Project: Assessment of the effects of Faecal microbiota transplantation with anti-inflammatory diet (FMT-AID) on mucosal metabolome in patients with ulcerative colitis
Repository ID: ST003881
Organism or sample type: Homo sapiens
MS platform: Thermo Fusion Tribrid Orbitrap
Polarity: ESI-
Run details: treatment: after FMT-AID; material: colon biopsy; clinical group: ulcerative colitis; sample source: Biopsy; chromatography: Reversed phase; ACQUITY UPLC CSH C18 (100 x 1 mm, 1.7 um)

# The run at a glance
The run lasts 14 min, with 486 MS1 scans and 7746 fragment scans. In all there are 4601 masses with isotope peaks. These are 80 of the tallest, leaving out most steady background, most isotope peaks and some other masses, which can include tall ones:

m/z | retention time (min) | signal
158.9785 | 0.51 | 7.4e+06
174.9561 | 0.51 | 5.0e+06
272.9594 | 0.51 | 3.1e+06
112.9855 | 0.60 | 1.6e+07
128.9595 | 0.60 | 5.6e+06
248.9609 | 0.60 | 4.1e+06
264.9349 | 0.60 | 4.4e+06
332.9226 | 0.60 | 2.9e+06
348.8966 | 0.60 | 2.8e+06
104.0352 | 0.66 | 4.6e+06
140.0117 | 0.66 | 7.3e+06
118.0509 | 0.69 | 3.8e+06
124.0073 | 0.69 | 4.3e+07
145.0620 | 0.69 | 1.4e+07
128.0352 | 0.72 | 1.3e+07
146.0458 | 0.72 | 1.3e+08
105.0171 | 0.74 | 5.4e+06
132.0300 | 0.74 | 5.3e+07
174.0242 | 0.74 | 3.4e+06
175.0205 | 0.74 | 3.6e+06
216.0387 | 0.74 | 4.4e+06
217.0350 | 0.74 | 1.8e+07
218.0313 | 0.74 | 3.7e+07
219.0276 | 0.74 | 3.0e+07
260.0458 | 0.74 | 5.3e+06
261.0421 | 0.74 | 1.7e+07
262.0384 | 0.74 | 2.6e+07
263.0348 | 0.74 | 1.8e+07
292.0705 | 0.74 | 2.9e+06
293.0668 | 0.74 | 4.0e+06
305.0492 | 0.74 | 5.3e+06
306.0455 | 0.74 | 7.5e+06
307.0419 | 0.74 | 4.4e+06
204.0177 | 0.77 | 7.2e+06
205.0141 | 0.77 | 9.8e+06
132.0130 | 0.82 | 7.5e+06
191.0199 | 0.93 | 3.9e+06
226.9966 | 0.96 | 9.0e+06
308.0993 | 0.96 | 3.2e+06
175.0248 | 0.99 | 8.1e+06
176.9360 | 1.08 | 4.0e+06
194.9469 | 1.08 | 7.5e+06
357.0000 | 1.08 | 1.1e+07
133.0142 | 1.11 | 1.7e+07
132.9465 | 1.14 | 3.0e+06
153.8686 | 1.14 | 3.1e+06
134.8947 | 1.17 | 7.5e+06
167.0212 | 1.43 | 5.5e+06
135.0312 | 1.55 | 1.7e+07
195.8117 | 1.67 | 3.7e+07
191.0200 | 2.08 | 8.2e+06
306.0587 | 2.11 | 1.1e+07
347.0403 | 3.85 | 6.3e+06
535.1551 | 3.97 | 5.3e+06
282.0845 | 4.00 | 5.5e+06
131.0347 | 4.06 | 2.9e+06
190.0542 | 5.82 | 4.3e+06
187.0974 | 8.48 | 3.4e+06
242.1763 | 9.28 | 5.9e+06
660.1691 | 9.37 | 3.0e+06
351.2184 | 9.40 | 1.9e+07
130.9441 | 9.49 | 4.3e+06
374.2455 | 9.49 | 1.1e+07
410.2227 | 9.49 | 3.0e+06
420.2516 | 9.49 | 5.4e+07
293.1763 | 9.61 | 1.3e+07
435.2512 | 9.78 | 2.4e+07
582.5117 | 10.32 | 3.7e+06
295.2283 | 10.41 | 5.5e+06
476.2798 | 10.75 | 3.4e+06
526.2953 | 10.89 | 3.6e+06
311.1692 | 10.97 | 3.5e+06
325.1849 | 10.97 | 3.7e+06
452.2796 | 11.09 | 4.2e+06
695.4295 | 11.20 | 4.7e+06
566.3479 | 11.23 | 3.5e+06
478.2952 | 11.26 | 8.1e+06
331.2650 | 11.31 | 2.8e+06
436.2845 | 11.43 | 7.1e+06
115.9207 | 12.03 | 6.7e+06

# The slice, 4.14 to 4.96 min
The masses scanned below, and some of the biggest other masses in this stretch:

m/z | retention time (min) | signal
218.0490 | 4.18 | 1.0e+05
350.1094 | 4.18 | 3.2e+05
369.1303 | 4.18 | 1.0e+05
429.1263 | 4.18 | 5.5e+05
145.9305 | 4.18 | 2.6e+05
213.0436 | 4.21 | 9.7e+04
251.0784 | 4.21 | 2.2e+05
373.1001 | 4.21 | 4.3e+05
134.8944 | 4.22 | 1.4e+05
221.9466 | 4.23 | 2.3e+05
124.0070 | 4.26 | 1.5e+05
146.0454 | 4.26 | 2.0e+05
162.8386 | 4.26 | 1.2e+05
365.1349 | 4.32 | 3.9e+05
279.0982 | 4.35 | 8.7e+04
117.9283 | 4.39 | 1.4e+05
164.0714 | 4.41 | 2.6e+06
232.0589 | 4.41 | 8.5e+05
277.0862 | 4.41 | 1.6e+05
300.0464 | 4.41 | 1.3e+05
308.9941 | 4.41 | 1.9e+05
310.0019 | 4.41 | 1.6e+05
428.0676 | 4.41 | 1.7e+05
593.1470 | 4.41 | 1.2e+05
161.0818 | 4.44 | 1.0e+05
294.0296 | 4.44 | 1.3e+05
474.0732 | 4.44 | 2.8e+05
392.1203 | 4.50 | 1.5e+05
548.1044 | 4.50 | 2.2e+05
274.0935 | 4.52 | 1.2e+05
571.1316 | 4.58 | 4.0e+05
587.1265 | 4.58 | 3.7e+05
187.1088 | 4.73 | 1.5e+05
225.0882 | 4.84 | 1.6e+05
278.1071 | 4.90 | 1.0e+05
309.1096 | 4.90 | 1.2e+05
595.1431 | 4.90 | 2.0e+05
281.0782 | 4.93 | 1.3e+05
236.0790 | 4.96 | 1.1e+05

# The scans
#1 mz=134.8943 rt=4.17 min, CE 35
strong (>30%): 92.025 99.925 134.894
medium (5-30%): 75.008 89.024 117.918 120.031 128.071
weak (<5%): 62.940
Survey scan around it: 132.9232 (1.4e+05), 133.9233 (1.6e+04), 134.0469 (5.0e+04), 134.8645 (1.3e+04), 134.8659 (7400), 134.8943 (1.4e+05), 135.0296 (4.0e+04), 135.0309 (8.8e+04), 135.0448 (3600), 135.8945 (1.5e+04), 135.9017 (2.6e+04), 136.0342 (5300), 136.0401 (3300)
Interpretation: Formula: undetermined. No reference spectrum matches. The spectrum may be mixed.

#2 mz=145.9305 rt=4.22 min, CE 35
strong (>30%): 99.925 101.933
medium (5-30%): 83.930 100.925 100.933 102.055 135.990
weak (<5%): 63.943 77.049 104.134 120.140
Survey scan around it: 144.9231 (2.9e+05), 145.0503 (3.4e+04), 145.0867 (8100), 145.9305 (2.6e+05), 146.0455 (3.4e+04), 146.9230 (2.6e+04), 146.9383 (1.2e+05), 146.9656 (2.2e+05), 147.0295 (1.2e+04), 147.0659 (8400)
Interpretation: Likely inorganic or metal-containing ion.

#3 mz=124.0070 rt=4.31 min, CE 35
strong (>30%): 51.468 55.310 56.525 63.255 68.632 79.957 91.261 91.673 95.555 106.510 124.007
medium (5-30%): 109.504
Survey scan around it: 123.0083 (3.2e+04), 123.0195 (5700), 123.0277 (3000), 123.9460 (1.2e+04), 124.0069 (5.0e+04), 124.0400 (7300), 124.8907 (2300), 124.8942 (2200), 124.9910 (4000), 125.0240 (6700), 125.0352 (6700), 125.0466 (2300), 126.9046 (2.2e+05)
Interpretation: Composition C2H6NO3S-; not identified further. A better scan would help confirm this. Some main peaks are unassigned, so the spectrum may be mixed.

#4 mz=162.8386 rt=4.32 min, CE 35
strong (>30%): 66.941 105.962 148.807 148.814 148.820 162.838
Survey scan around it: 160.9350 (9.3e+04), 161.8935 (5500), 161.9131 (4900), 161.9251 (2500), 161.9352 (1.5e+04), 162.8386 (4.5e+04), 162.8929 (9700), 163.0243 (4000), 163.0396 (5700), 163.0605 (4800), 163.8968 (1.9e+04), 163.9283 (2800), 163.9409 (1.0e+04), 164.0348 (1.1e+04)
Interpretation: Likely inorganic or metal-containing ion.

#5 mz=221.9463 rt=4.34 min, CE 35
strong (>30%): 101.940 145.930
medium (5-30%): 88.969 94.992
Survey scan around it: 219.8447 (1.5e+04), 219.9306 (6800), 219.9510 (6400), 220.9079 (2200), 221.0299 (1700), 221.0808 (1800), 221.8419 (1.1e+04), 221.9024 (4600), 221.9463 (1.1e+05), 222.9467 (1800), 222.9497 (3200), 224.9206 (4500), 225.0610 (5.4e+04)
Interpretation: Likely metal adduct ion.

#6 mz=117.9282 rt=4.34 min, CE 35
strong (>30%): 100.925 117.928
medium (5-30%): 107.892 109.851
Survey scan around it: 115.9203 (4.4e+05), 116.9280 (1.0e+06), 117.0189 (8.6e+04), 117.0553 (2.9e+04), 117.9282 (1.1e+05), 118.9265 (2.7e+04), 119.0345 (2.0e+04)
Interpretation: Likely inorganic or metal-containing ion. A better scan would help confirm this.

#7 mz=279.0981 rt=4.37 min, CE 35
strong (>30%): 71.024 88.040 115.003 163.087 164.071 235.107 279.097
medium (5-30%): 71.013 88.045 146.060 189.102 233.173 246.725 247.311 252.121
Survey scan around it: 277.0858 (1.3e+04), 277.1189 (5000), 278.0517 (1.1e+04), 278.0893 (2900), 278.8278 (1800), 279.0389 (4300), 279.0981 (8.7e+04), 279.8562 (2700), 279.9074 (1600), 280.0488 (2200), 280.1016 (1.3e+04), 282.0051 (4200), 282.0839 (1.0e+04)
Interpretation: [M-H]- of C13H16N2O5; probably H-phe-asp-oh, NC(Cc1ccccc1)C(=O)NC(CC(=O)O)C(=O)O or a near isomer. Class: Carboxylic acids and derivatives.
Peak formulas, by exact mass: 279.097: C13H15N2O5- (precursor); 235.107: C12H15N2O3- (loss of CO2); 189.102: C11H13N2O- (loss of C2H2O4); 164.071: C9H10NO2- (loss of C4H5NO3); 163.087: C9H11N2O- (loss of C4H4O4); 146.060: C9H8NO- (loss of C4H7NO4); 115.003: C4H3O4- (loss of C9H12N2O); 88.040: C3H6NO2- (loss of C10H9NO3); 71.024: C2H3N2O-; 71.013: C3H3O2-

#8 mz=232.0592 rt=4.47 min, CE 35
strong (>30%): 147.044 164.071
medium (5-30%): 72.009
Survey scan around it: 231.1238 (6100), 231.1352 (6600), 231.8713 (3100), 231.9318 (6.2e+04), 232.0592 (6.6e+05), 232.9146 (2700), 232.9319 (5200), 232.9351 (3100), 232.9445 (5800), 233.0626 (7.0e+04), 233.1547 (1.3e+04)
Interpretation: Likely Phenylalanine, NC(Cc1ccccc1)C(=O)O (C9H11NO2, [M-H+HCOONa]-). Another ion of the same compound would help confirm this.
Peak formulas, by exact mass: 164.071: C9H10NO2- (loss of CHNaO2); 147.044: C9H7O2- (*C(Cc1ccccc1)C(=O)O); 72.009: C2H2NO2- (loss of C8H9NaO2)

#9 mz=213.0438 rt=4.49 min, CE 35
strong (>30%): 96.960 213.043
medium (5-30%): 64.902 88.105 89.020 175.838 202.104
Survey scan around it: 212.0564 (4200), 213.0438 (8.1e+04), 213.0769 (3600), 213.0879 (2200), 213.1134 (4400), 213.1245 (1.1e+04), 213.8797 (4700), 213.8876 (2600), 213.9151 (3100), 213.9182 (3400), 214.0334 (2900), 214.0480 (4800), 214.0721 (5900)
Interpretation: Tentative composition C6H13O6S-.
Peak formulas, by exact mass: 213.043: C6H13O6S- (precursor); 96.960: HO4S- (loss of C6H12O2)

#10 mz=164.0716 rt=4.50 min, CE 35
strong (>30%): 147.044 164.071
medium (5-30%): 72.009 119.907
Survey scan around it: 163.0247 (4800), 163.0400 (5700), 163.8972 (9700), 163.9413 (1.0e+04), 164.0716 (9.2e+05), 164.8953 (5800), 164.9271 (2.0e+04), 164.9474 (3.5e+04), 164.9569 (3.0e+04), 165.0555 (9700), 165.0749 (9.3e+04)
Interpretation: Elutes with scan 8, and the two masses fit one molecule, C9H11NO2, as [M-H+HCOONa]- there and [M-H]- here. Best structure, with high confidence: Phenylalanine, NC(Cc1ccccc1)C(=O)O (C9H11NO2, [M-H]-).
Peak formulas, by exact mass: 164.071: C9H10NO2- (precursor); 147.044: C9H7O2- (loss of NH3); 72.009: C2H2NO2- (loss of C7H8)
Candidates for C9H11NO2 [M-H]-, with the chance of each: Phenylalanine, NC(Cc1ccccc1)C(=O)O: 98%; not listed: 2%

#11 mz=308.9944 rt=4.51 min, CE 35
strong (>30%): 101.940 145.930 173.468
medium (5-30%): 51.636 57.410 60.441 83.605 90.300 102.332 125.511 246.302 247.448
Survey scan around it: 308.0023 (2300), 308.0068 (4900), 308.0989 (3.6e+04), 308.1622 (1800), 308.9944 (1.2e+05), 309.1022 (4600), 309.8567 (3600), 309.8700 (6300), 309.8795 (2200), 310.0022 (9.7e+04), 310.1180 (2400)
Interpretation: Likely inorganic or metal-containing ion. A better scan would help confirm this.

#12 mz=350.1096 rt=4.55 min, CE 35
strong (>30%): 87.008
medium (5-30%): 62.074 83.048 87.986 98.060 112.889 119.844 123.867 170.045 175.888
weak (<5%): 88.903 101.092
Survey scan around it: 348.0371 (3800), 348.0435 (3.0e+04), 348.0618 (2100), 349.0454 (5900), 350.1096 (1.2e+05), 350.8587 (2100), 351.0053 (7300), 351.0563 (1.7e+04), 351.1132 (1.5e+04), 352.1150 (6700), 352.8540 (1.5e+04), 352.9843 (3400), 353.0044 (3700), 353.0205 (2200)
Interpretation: Likely formula C13H21NO10 ([M-H]-, ion C13H20NO10-). Class: Organooxygen compounds. A better scan would help confirm this.
Peak formulas, by exact mass: 170.045: C7H8NO4- (loss of C6H12O6); 98.060: C5H8NO-; 87.008: C3H3O3-
Candidates for C13H21NO10 [M-H]-, with the chance of each: N-Acetyl-9-O-acetylneuraminic acid, CC(=O)NC1C(O)CC(O)(C(=O)O)OC1C(O)C(O)COC(C)=O: 44%; 7-O-Acetyl-N-acetylneuraminic acid, CC(=O)NC1C(O)CC(O)(C(=O)O)OC1C(OC(C)=O)C(O)CO: 10%; CC(=O)NC1C(OC(C)=O)CC(O)(C(=O)O)OC1C(O)C(O)CO: 5%; CC(=O)NC1C(O)CC(O)(C(=O)O)OC1C(O)C(CO)OC(C)=O: 4%; not listed: 37%

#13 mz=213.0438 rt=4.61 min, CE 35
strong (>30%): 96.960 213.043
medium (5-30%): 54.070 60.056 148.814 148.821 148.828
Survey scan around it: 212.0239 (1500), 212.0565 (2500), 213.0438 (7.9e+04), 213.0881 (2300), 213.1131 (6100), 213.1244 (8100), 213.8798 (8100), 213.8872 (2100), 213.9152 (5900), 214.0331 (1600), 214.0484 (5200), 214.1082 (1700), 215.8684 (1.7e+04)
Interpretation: Tentative composition C6H13O6S-. A better scan would help confirm this.
Peak formulas, by exact mass: 213.043: C6H13O6S- (precursor); 96.960: HO4S- (loss of C6H12O2)

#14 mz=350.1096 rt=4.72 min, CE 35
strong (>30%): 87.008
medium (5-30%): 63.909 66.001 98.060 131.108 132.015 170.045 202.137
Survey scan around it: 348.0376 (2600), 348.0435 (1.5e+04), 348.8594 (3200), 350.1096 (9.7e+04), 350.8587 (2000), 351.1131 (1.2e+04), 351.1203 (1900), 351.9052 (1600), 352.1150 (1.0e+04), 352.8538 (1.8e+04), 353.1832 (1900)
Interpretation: Likely formula C13H21NO10 ([M-H]-, ion C13H20NO10-).
Peak formulas, by exact mass: 170.045: C7H8NO4- (loss of C6H12O6); 98.060: C5H8NO-; 87.008: C3H3O3-
Candidates for C13H21NO10 [M-H]-, with the chance of each: N-Acetyl-9-O-acetylneuraminic acid, CC(=O)NC1C(O)CC(O)(C(=O)O)OC1C(O)C(O)COC(C)=O: 47%; 7-O-Acetyl-N-acetylneuraminic acid, CC(=O)NC1C(O)CC(O)(C(=O)O)OC1C(OC(C)=O)C(O)CO: 10%; CC(=O)NC(C(O)CC(=O)C(=O)O)C(O)C(O)C(O)COC(C)=O: 5%; CC(=O)NC1C(O)CC(O)(C(=O)O)OC1C(O)C(CO)OC(C)=O: 4%; CC(=O)NC1C(OC(C)=O)CC(O)(C(=O)O)OC1C(O)C(O)CO: 3%; not listed: 31%

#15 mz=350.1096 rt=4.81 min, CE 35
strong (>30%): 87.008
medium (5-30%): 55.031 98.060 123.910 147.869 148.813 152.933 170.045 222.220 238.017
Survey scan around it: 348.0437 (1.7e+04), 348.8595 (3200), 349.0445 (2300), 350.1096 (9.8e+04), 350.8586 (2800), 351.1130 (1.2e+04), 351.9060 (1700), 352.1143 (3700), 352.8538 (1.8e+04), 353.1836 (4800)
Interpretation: Likely formula C13H21NO10 ([M-H]-, ion C13H20NO10-). Class: Organooxygen compounds.
Peak formulas, by exact mass: 170.045: C7H8NO4- (loss of C6H12O6); 98.060: C5H8NO-; 87.008: C3H3O3-
Candidates for C13H21NO10 [M-H]-, with the chance of each: N-Acetyl-9-O-acetylneuraminic acid, CC(=O)NC1C(O)CC(O)(C(=O)O)OC1C(O)C(O)COC(C)=O: 47%; 7-O-Acetyl-N-acetylneuraminic acid, CC(=O)NC1C(O)CC(O)(C(=O)O)OC1C(OC(C)=O)C(O)CO: 10%; CC(=O)NC(C(O)CC(=O)C(=O)O)C(O)C(O)C(O)COC(C)=O: 5%; CC(=O)NC1C(O)CC(O)(C(=O)O)OC1C(O)C(CO)OC(C)=O: 4%; CC(=O)NC1C(OC(C)=O)CC(O)(C(=O)O)OC1C(O)C(O)CO: 3%; not listed: 31%

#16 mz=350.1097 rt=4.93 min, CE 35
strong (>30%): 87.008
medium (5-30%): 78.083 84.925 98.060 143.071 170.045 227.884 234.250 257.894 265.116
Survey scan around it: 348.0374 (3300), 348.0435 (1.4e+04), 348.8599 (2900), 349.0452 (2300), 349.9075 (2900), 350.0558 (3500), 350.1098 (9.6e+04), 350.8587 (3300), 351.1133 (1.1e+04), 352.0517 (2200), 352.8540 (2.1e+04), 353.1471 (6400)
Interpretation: Likely formula C13H21NO10 ([M-H]-, ion C13H20NO10-).
Peak formulas, by exact mass: 170.045: C7H8NO4- (loss of C6H12O6); 143.071: C7H11O3-; 98.060: C5H8NO-; 87.008: C3H3O3-
Candidates for C13H21NO10 [M-H]-, with the chance of each: N-Acetyl-9-O-acetylneuraminic acid, CC(=O)NC1C(O)CC(O)(C(=O)O)OC1C(O)C(O)COC(C)=O: 47%; 7-O-Acetyl-N-acetylneuraminic acid, CC(=O)NC1C(O)CC(O)(C(=O)O)OC1C(OC(C)=O)C(O)CO: 10%; CC(=O)NC(C(O)CC(=O)C(=O)O)C(O)C(O)C(O)COC(C)=O: 5%; CC(=O)NC1C(O)CC(O)(C(=O)O)OC1C(O)C(CO)OC(C)=O: 4%; CC(=O)NC1C(OC(C)=O)CC(O)(C(=O)O)OC1C(O)C(O)CO: 3%; not listed: 31%

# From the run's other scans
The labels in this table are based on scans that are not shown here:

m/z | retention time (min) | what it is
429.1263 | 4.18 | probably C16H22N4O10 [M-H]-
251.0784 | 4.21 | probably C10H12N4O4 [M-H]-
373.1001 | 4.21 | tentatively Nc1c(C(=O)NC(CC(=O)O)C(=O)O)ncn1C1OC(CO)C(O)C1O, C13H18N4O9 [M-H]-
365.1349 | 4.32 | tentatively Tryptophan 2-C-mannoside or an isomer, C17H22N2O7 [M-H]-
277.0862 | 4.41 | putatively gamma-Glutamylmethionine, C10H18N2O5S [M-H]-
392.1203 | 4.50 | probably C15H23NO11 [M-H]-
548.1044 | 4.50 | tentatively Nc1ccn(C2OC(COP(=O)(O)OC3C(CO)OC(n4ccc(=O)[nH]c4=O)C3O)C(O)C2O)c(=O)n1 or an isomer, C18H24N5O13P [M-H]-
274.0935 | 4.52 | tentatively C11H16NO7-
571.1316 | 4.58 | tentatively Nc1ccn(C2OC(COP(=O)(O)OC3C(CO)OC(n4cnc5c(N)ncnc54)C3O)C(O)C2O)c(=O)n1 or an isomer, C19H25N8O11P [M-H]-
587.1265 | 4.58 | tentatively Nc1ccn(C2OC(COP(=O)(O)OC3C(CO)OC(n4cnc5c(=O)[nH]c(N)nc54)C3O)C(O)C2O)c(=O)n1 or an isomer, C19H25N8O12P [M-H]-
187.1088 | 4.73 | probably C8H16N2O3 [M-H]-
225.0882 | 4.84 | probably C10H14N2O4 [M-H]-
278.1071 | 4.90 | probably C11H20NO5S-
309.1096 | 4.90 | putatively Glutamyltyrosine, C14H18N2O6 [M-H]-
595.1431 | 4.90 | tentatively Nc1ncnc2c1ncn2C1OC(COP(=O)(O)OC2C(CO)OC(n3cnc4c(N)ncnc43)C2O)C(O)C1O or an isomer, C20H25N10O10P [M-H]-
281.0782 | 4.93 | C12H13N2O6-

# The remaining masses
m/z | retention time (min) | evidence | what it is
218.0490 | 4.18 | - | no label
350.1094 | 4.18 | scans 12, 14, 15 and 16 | probably C13H21NO10 [M-H]-
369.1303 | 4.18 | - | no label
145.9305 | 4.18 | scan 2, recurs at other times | probably an inorganic or metal-containing ion (perhaps background, or a peak's tail)
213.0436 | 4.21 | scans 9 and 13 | tentatively C6H13O6S-
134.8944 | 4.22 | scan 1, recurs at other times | no label (perhaps background, or a peak's tail)
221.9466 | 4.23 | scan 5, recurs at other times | probably a metal adduct ion (perhaps background, or a peak's tail)
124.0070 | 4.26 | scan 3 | probably C2H6NO3S- (the spectrum may be mixed)
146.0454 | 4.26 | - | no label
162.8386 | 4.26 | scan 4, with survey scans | probably an isotope peak of 160.8416
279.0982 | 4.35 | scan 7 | likely H-phe-asp-oh or an isomer, C13H16N2O5 [M-H]-
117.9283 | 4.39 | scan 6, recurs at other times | probably an inorganic or metal-containing ion (perhaps background, or a peak's tail)
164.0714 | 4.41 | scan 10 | Phenylalanine, C9H11NO2 [M-H]-
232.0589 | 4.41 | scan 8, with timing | probably [M-H+HCOONa]- of the molecule that gives 164.0714 (Phenylalanine)
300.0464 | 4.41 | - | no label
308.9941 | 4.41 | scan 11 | probably an inorganic or metal-containing ion
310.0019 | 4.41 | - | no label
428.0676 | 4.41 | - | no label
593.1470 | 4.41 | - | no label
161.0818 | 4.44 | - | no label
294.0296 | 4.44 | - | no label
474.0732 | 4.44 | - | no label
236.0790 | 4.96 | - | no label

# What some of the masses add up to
- At 4.41 min, 2 masses probably come from one molecule, Phenylalanine (C9H11NO2): 164.0714 [M-H]- and 232.0589 [M-H+HCOONa]-.